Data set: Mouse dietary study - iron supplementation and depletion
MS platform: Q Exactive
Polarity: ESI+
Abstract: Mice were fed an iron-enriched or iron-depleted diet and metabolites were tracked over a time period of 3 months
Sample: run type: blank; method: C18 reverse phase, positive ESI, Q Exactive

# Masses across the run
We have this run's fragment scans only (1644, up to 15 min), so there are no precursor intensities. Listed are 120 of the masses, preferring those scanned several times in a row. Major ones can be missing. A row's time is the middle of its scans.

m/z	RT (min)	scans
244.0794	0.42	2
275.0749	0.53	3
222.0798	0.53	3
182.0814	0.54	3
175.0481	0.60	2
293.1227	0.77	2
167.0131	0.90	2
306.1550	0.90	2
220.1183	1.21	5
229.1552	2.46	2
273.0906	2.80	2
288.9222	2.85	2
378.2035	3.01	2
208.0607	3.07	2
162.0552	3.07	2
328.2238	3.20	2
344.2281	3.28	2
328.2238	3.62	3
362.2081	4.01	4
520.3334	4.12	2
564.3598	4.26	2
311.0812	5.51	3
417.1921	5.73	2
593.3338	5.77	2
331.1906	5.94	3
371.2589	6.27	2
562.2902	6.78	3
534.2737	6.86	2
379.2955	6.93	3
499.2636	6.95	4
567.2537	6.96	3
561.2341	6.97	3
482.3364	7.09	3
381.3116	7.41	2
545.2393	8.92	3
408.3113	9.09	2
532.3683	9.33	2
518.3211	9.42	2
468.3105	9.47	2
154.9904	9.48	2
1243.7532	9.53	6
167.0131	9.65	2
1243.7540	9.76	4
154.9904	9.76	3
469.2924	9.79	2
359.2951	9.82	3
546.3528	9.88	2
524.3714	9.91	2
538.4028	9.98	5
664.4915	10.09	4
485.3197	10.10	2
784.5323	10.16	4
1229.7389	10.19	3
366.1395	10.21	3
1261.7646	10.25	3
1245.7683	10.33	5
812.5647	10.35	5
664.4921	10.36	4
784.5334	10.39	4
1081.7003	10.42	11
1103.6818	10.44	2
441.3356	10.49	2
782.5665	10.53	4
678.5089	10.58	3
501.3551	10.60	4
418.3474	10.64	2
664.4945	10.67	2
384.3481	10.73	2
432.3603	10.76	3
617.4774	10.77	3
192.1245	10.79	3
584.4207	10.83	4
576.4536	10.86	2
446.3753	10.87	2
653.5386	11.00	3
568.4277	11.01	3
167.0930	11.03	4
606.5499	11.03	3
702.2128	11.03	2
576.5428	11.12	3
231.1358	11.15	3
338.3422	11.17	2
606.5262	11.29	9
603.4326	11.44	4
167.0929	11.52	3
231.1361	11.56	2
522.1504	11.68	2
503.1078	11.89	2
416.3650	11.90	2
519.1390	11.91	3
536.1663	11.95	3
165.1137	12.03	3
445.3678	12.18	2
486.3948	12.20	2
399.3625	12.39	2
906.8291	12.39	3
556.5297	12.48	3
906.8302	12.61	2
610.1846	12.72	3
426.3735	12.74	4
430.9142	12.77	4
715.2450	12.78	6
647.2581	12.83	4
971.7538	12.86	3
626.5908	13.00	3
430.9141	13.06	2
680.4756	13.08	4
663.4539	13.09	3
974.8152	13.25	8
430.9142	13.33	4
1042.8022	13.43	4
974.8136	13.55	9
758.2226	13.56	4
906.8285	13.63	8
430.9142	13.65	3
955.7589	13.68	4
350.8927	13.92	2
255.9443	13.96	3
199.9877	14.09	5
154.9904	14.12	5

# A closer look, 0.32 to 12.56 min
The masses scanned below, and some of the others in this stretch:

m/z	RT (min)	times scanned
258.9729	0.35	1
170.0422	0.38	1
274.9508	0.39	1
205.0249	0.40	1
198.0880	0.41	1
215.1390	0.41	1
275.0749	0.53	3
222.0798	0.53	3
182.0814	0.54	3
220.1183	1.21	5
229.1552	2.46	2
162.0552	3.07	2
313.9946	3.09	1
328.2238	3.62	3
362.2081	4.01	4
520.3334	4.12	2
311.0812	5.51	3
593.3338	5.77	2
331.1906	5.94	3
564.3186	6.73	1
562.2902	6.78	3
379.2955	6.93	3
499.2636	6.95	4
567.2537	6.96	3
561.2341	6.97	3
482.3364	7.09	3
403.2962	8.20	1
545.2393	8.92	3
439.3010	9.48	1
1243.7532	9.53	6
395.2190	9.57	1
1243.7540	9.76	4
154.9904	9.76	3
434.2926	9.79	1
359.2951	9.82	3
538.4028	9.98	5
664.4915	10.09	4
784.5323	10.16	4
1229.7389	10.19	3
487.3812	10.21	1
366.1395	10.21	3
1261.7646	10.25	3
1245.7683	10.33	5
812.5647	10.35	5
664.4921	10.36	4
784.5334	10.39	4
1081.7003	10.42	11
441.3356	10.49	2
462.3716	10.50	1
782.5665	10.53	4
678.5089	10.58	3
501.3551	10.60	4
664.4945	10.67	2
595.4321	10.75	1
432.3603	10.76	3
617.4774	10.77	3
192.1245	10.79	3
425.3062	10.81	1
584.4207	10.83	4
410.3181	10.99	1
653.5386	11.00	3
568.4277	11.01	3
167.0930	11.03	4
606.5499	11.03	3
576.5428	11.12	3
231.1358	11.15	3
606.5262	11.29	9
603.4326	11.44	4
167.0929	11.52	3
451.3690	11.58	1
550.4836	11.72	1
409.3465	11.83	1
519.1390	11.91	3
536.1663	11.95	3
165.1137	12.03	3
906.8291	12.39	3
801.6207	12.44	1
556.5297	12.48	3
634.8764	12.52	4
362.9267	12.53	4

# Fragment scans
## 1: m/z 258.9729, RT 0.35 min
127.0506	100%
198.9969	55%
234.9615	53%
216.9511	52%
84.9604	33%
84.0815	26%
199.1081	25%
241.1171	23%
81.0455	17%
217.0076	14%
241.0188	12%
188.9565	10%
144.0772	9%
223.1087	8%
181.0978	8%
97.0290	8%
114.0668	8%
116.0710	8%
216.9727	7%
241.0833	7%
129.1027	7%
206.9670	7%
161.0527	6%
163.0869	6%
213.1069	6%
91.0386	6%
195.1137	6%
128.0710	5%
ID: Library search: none. Formula: undetermined.

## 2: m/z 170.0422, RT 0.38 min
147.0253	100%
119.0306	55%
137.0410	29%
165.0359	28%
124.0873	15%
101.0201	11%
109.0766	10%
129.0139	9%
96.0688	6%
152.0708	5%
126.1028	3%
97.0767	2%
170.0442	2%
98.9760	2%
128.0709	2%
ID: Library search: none. Formula: undetermined.

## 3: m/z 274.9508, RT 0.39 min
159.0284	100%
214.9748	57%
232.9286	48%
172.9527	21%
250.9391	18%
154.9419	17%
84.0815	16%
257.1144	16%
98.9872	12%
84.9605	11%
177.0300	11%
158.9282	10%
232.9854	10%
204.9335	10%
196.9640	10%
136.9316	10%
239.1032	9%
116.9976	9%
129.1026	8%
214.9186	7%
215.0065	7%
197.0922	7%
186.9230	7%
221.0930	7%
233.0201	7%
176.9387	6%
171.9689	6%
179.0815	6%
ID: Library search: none. Formula: undetermined.

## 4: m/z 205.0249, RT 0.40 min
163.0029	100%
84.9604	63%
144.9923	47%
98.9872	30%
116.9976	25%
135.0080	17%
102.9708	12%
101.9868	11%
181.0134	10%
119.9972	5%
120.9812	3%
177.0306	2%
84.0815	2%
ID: Reads as calcium adduct ion (CaC3H9N4O4+). Estimated probability 0.82.

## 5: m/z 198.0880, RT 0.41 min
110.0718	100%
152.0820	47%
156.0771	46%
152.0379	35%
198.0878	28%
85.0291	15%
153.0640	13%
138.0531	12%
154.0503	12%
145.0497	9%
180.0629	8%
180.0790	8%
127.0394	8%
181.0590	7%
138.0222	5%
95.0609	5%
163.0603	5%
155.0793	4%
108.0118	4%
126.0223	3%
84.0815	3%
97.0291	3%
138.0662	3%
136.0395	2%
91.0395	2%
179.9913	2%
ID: [M+H]+ of C8H11N3O3; best candidate, uncertain: N-Acetylhistidine, CC(=O)NC(Cc1cnc[nH]1)C(=O)O. Estimated probability 0.62.
Possible structures for C8H11N3O3 [M+H]+ (probability): N-Acetylhistidine, CC(=O)NC(Cc1cnc[nH]1)C(=O)O: 0.62; not listed: 0.38
Fragment ions: 198.0878 precursor; 156.0771 C6H10N3O2+ loss of C2H2O; 154.0503 C7H8NO3+ loss of CH4N2; 152.0820 C7H10N3O+ loss of CH2O2; 127.0394 C6H7O3+ loss of C2H5N3; 110.0718 C5H8N3+ loss of C3H4O3; 95.0609 C5H7N2+; 85.0291 C4H5O2+

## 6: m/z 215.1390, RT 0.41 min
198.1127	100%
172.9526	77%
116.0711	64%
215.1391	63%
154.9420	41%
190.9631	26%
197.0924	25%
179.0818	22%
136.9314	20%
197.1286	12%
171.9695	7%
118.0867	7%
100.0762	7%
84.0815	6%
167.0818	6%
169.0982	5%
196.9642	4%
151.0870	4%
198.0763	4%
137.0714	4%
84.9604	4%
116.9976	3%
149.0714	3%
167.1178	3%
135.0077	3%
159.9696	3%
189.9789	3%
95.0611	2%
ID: C10H19N2O3+; most likely C10H18N2O3 as [M+H]+. No structure assigned.

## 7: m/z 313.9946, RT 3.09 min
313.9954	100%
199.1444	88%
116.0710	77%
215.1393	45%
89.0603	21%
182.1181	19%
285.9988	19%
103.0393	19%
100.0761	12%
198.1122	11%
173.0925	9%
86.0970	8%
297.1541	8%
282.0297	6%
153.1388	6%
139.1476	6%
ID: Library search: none. Formula: undetermined. Small ions: 103.0393 C4H7O3+, 100.0761 C5H10NO+, 89.0603 C4H9O2+, 86.0970 C5H12N+. Possible markers: 89.0603 (polyethylene glycol unit).

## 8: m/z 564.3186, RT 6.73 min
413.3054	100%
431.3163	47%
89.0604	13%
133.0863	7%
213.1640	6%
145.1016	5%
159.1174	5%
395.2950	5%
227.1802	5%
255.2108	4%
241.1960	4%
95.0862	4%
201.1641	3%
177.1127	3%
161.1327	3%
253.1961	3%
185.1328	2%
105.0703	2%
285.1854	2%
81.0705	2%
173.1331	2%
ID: Best ion formula, uncertain: C27H50NO9S+. This spectrum alone may not be enough to confirm it.

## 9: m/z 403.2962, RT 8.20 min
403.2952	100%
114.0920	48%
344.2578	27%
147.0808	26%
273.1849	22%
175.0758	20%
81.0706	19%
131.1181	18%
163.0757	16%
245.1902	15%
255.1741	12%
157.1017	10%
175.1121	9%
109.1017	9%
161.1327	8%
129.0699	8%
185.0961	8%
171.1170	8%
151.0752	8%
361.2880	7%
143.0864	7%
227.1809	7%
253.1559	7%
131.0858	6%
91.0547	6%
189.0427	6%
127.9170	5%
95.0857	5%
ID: Best ion formula, uncertain: C24H39N2O3+. Another ion of the same compound would help confirm this. Estimated probability 0.86.
Fragment ions: 403.2952 precursor; 273.1849 C18H25O2+; 253.1559 C13H21N2O3+; 245.1902 C17H25O+; 227.1809 C17H23+; 189.0427 C10H7NO3+•; 185.0961 C13H13O+; 175.1121 C12H15O+; 175.0758 C11H11O2+; 171.1170 C13H15+; 163.0757 C10H11O2+; 161.1327 C12H17+; 157.1017 C12H13+; 151.0752 C9H11O2+; 147.0808 C10H11O+; 143.0864 C11H11+; 131.1181 C6H15N2O+; 131.0858 C10H11+; 129.0699 C10H9+; 114.0920 C6H12NO+; 109.1017 C8H13+; 95.0857 C7H11+; 91.0547 C7H7+; 81.0706 C6H9+

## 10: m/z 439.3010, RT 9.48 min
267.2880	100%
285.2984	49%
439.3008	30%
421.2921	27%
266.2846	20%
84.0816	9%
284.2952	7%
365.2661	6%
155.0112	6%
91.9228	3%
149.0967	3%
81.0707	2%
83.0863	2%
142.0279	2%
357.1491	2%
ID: The ion is C21H45NO6P+. What was isolated is the M+1 isotope of that ion.

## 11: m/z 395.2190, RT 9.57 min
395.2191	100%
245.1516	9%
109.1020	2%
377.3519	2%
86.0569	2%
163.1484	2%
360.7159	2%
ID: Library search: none. Formula: undetermined. Small ions: 163.1484 C12H19+, 109.1020 C8H13+.

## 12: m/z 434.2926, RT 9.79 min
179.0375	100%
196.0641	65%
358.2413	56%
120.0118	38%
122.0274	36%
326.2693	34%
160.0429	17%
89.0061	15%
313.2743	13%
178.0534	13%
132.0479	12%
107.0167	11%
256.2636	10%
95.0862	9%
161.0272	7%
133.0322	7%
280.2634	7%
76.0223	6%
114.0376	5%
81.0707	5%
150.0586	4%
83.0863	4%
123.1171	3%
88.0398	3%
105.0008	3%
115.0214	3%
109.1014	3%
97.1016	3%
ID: Tentatively CCCCCCCCCCCCCCCC(=O)NC(CSCC(O)CO)C(=O)O or a related isomer (C22H43NO5S, [M+H]+). Estimated probability 0.50. Likely class: Carboxylic acids and derivatives.
Fragment ions: 358.2413 C19H36NO3S+ loss of C3H8O2; 326.2693 C19H36NO3+; 313.2743 C19H37O3+; 280.2634 C18H34NO+; 256.2636 C16H34NO+; 196.0641 C6H14NO4S+; 179.0375 C6H11O4S+; 178.0534 C6H12NO3S+; 161.0272 C6H9O3S+; 160.0429 C6H10NO2S+; 150.0586 C5H12NO2S+; 133.0322 C5H9O2S+; 132.0479 C5H10NOS+; 122.0274 C3H8NO2S+; 120.0118 C3H6NO2S+; 114.0376 C5H8NS+; 107.0167 C3H7O2S+; 95.0862 C7H11+; 89.0061 C3H5OS+; 81.0707 C6H9+; 76.0223 C2H6NS+

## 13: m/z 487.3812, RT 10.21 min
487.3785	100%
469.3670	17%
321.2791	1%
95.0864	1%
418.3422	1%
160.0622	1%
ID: Best ion formula, uncertain: C31H51O4+.

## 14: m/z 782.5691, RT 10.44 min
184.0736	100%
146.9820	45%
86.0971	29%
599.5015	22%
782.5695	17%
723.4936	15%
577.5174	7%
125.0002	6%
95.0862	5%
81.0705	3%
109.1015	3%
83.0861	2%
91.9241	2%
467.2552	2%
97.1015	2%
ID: The ion is C42H82NNaO8P+. Estimated probability 0.95. Likely class: Glycerophospholipids.
Fragment ions: 782.5695 precursor; 723.4936 C39H73NaO8P+ loss of C3H9N; 599.5015 C37H68NaO4+; 577.5174 C35H70NaO4+; 146.9820 C2H5NaO4P+; 95.0862 C7H11+; 86.0971 C5H12N+

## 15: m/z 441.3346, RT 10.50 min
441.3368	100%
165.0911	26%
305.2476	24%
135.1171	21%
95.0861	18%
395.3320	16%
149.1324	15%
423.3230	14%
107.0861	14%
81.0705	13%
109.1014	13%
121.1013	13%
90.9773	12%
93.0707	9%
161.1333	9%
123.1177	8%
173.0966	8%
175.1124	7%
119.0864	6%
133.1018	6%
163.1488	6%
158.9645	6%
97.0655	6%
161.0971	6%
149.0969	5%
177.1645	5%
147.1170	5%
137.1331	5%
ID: The ion is C29H45O3+. Estimated probability 1.00. Likely class: Steroids and steroid derivatives.
Fragment ions: 441.3368 precursor; 395.3320 C28H43O+ loss of CH2O2; 305.2476 C20H33O2+; 177.1645 C13H21+; 175.1124 C12H15O+; 173.0966 C12H13O+; 165.0911 C10H13O2+; 163.1488 C12H19+; 161.1333 C12H17+; 161.0971 C11H13O+; 149.1324 C11H17+; 149.0969 C10H13O+; 147.1170 C11H15+; 137.1331 C10H17+; 135.1171 C10H15+; 133.1018 C10H13+; 123.1177 C9H15+; 121.1013 C9H13+; 119.0864 C9H11+; 109.1014 C8H13+; 107.0861 C8H11+; 97.0655 C6H9O+; 95.0861 C7H11+; 93.0707 C7H9+; 81.0705 C6H9+

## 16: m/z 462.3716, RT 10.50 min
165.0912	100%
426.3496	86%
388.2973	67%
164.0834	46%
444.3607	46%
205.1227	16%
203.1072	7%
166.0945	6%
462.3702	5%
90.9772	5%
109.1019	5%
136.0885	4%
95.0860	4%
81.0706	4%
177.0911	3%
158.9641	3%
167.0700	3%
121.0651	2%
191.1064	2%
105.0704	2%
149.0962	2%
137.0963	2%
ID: The ion is best explained as C25H53NO4P+.
Fragment ions: 462.3702 precursor; 444.3607 C25H51NO3P+ loss of H2O; 388.2973 C21H43NO3P+ loss of C4H10O; 109.1019 C8H13+

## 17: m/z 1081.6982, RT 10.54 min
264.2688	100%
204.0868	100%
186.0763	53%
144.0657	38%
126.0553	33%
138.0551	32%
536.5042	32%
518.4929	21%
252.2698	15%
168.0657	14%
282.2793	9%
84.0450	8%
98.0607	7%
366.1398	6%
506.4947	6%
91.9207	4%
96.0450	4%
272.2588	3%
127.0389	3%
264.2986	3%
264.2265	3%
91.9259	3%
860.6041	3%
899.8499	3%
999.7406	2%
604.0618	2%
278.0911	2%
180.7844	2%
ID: The ion is C54H101N2O19+. Estimated probability 0.96. Likely class: Sphingolipids.
Fragment ions: 518.4929 C34H64NO2+; 506.4947 C33H64NO2+; 366.1398 C14H24NO10+; 282.2793 C18H36NO+; 264.2688 C18H34N+; 252.2698 C17H34N+; 204.0868 C8H14NO5+; 186.0763 C8H12NO4+; 168.0657 C8H10NO3+; 144.0657 C6H10NO3+; 138.0551 C7H8NO2+; 126.0553 C6H8NO2+; 98.0607 C5H8NO+; 84.0450 C4H6NO+

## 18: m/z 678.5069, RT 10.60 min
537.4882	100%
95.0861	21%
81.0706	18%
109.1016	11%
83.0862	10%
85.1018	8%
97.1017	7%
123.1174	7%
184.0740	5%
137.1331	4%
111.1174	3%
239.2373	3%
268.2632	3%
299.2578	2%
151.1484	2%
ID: The ion is C36H73NO8P+. Estimated probability 1.00. Likely class: Glycerophospholipids.
Fragment ions: 537.4882 C34H65O4+; 184.0740 C5H15NO4P+; 123.1174 C9H15+; 109.1016 C8H13+; 97.1017 C7H13+; 95.0861 C7H11+; 85.1018 C6H13+; 83.0862 C6H11+; 81.0706 C6H9+

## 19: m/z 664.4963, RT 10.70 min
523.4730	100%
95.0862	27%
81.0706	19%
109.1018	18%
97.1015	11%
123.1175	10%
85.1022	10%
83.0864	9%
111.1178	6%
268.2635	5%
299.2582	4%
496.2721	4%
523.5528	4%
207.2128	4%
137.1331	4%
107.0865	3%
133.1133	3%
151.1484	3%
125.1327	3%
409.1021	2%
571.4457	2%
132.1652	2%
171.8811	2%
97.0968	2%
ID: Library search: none. Candidate ion formulas, none certain: C42H66NO5+ 0.12. Small ions: 123.1175 C9H15+, 111.1178 C8H15+, 109.1018 C8H13+, 97.1015 C7H13+, 95.0862 C7H11+, 81.0706 C6H9+.

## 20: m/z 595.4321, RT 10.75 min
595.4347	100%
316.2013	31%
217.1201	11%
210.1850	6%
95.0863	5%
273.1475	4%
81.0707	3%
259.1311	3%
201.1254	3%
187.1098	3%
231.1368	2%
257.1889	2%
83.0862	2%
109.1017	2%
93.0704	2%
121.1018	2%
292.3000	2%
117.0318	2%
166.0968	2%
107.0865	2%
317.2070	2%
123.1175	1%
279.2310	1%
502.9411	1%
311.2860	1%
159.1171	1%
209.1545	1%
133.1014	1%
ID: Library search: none. Formula: undetermined. Small ions: 121.1018 C9H13+, 109.1017 C8H13+, 95.0863 C7H11+, 93.0704 C7H9+, 83.0862 C6H11+, 81.0707 C6H9+.

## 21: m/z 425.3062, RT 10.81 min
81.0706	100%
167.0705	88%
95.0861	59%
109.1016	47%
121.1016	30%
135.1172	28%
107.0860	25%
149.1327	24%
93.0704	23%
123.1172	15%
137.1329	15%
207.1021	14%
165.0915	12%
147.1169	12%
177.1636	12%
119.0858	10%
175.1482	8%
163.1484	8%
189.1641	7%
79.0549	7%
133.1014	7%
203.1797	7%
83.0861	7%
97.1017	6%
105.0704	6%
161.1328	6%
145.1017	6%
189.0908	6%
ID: C28H41O3+; most likely C28H40O3 as [M+H]+. No structure assigned. Estimated probability 0.91. Likely class: Prenol lipids.
Possible structures for C28H40O3 [M+H]+ (probability): COC1=CC(=O)C(C)=C(CC=C(C)CCC=C(C)CCC=C(C)CCC=C(C)C)C1=O: 0.45; COC1=CC(=O)C(CC=C(C)CCC=C(C)CCC=C(C)CCC=C(C)C)=C(C)C1=O (in silico): 0.03; not listed: 0.52
Fragment ions: 207.1021 C12H15O3+; 203.1797 C15H23+; 189.1641 C14H21+; 189.0908 C12H13O2+; 177.1636 C13H21+; 175.1482 C13H19+; 167.0705 C9H11O3+; 165.0915 C10H13O2+; 163.1484 C12H19+; 161.1328 C12H17+; 149.1327 C11H17+; 147.1169 C11H15+; 145.1017 C11H13+; 137.1329 C10H17+; 135.1172 C10H15+; 133.1014 C10H13+; 123.1172 C9H15+; 121.1016 C9H13+; 119.0858 C9H11+; 109.1016 C8H13+; 107.0860 C8H11+; 105.0704 C8H9+; 97.1017 C7H13+; 95.0861 C7H11+; 93.0704 C7H9+; 83.0861 C6H11+; 81.0706 C6H9+; 79.0549 C6H7+

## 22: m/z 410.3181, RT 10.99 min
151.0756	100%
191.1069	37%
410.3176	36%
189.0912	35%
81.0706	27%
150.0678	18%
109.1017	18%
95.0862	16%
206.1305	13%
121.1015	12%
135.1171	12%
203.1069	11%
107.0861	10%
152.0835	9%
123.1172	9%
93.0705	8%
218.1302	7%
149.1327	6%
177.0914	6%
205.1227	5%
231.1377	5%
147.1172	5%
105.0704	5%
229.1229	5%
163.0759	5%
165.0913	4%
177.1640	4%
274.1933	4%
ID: Formula only (level 4): ion C28H42O2+; adduct uncertain.
Fragment ions: 410.3176 precursor; 231.1377 C15H19O2+; 229.1229 C15H17O2+; 206.1305 C13H18O2+•; 205.1227 C13H17O2+; 203.1069 C13H15O2+; 191.1069 C12H15O2+; 189.0912 C12H13O2+; 177.1640 C13H21+; 177.0914 C11H13O2+; 165.0913 C10H13O2+; 163.0759 C10H11O2+; 151.0756 C9H11O2+; 150.0678 C9H10O2+•; 149.1327 C11H17+; 147.1172 C11H15+; 135.1171 C10H15+; 123.1172 C9H15+; 121.1015 C9H13+; 109.1017 C8H13+; 107.0861 C8H11+; 105.0704 C8H9+; 95.0862 C7H11+; 93.0705 C7H9+; 81.0706 C6H9+

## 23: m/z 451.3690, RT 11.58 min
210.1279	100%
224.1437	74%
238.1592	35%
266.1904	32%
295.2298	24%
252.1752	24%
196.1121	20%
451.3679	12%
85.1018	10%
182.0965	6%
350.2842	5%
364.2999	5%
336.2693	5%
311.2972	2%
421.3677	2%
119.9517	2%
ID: Best formula C30H46N2O as [M+H]+; not identified further.
Fragment ions: 451.3679 precursor; 364.2999 C26H38N+ loss of C4H9NO; 350.2842 C25H36N+; 336.2693 C24H34N+; 295.2298 C21H29N+•; 266.1904 C19H24N+; 252.1752 C18H22N+; 238.1592 C17H20N+; 224.1437 C16H18N+; 210.1279 C15H16N+; 196.1121 C14H14N+; 182.0965 C13H12N+; 85.1018 C6H13+

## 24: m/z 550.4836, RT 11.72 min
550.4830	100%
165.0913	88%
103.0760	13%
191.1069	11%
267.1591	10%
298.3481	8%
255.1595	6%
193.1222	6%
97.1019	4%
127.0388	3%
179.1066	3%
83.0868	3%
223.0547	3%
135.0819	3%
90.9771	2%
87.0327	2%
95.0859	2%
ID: Precursor ion composition C34H64NO4+; no structure assigned.
Fragment ions: 550.4830 precursor; 298.3481 C20H44N+; 267.1591 C15H23O4+; 255.1595 C14H23O4+; 193.1222 C12H17O2+; 191.1069 C12H15O2+; 165.0913 C10H13O2+; 103.0760 C5H11O2+; 97.1019 C7H13+

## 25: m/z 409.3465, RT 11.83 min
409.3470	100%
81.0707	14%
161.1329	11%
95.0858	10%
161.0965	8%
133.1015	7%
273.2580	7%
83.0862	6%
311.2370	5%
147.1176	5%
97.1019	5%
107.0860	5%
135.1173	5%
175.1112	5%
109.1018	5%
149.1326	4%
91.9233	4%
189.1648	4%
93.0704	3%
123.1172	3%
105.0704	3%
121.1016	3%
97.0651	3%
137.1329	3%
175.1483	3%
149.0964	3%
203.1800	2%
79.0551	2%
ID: The ion is C29H45O+. Estimated probability 0.97. Likely class: Steroids and steroid derivatives.
Fragment ions: 409.3470 precursor; 311.2370 C22H31O+ loss of C7H14; 273.2580 C20H33+; 203.1800 C15H23+; 189.1648 C14H21+; 175.1483 C13H19+; 161.1329 C12H17+; 161.0965 C11H13O+; 149.1326 C11H17+; 149.0964 C10H13O+; 147.1176 C11H15+; 137.1329 C10H17+; 135.1173 C10H15+; 133.1015 C10H13+; 123.1172 C9H15+; 121.1016 C9H13+; 109.1018 C8H13+; 107.0860 C8H11+; 105.0704 C8H9+; 97.1019 C7H13+; 97.0651 C6H9O+; 95.0858 C7H11+; 93.0704 C7H9+; 83.0862 C6H11+; 81.0707 C6H9+; 79.0551 C6H7+

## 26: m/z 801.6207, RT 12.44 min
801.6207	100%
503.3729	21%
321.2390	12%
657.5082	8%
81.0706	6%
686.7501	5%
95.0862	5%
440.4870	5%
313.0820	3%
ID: Best ion formula, uncertain: C47H86NaO8+. Estimated probability 0.53.
Fragment ions: 801.6207 precursor; 657.5082 C39H70NaO6+; 95.0862 C7H11+; 81.0706 C6H9+

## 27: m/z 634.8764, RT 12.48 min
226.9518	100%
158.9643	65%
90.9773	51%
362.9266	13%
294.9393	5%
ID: Likely salt cluster ion. Estimated probability 0.80.

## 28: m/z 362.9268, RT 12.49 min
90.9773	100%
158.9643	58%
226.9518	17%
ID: Likely salt cluster ion. Estimated probability 0.94.

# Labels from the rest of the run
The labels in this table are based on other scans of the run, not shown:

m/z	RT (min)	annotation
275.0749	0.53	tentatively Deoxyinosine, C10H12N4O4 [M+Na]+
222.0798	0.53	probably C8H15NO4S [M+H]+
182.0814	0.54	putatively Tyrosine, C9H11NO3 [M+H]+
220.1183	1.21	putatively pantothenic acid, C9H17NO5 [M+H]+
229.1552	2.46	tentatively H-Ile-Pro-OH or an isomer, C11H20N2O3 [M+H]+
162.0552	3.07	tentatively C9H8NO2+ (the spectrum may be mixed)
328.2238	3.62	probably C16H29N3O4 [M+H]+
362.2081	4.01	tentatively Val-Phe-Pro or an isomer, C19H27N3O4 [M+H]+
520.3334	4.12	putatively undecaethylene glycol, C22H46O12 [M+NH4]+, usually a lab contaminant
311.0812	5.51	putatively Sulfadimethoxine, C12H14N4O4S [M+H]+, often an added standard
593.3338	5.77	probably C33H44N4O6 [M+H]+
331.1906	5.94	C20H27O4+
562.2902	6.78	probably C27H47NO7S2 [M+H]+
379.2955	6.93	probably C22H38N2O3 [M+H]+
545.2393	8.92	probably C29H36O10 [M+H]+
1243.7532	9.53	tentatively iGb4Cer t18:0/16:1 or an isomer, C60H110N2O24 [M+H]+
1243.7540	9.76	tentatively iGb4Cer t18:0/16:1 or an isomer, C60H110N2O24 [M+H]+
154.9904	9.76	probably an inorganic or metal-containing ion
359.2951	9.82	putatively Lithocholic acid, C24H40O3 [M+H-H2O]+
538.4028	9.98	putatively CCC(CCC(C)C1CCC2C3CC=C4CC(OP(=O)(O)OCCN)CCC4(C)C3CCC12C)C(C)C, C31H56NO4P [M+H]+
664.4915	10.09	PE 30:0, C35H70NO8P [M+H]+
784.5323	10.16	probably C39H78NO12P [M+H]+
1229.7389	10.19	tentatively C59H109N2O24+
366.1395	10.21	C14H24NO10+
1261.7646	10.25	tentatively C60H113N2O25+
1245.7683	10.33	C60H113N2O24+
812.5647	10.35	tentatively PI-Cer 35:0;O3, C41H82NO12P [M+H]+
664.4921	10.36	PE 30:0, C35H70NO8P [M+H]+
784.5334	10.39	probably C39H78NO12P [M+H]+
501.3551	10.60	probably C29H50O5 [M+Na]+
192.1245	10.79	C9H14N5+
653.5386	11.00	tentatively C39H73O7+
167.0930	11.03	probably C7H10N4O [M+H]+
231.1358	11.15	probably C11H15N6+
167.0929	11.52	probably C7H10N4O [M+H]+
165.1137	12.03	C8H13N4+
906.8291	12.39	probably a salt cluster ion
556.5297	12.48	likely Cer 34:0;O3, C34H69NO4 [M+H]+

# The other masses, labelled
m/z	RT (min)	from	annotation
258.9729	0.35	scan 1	no label
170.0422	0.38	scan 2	no label
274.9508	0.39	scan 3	no label
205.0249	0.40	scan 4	probably a calcium adduct ion
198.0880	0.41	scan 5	tentatively N-Acetylhistidine, C8H11N3O3 [M+H]+
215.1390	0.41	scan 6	probably C10H18N2O3 [M+H]+
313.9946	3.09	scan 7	no label
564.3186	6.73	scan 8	tentatively C27H50NO9S+
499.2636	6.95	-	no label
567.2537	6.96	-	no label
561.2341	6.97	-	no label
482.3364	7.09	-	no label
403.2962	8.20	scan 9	tentatively C24H39N2O3+
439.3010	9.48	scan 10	perhaps an isotope peak of C21H45NO6P+
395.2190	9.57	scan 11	no label
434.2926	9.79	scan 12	tentatively CCCCCCCCCCCCCCCC(=O)NC(CSCC(O)CO)C(=O)O or an isomer, C22H43NO5S [M+H]+
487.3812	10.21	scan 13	tentatively C31H51O4+
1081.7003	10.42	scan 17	C54H101N2O19+
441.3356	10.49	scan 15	C29H45O3+
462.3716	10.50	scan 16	C25H53NO4P+
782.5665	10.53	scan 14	C42H82NNaO8P+
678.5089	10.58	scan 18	C36H73NO8P+
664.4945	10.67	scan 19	no label
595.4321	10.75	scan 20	no label
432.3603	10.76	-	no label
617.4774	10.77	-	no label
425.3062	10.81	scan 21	probably C28H40O3 [M+H]+
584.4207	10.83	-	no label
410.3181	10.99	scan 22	C28H42O2+
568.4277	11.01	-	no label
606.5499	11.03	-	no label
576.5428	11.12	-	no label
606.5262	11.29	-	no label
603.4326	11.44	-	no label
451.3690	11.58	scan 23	probably C30H46N2O [M+H]+
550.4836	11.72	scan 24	C34H64NO4+
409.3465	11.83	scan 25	C29H45O+
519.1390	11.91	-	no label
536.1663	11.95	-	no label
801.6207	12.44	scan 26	tentatively C47H86NaO8+
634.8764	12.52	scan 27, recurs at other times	probably a salt cluster ion (perhaps background, or a peak's tail)
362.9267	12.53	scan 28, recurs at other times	probably a salt cluster ion (perhaps background, or a peak's tail)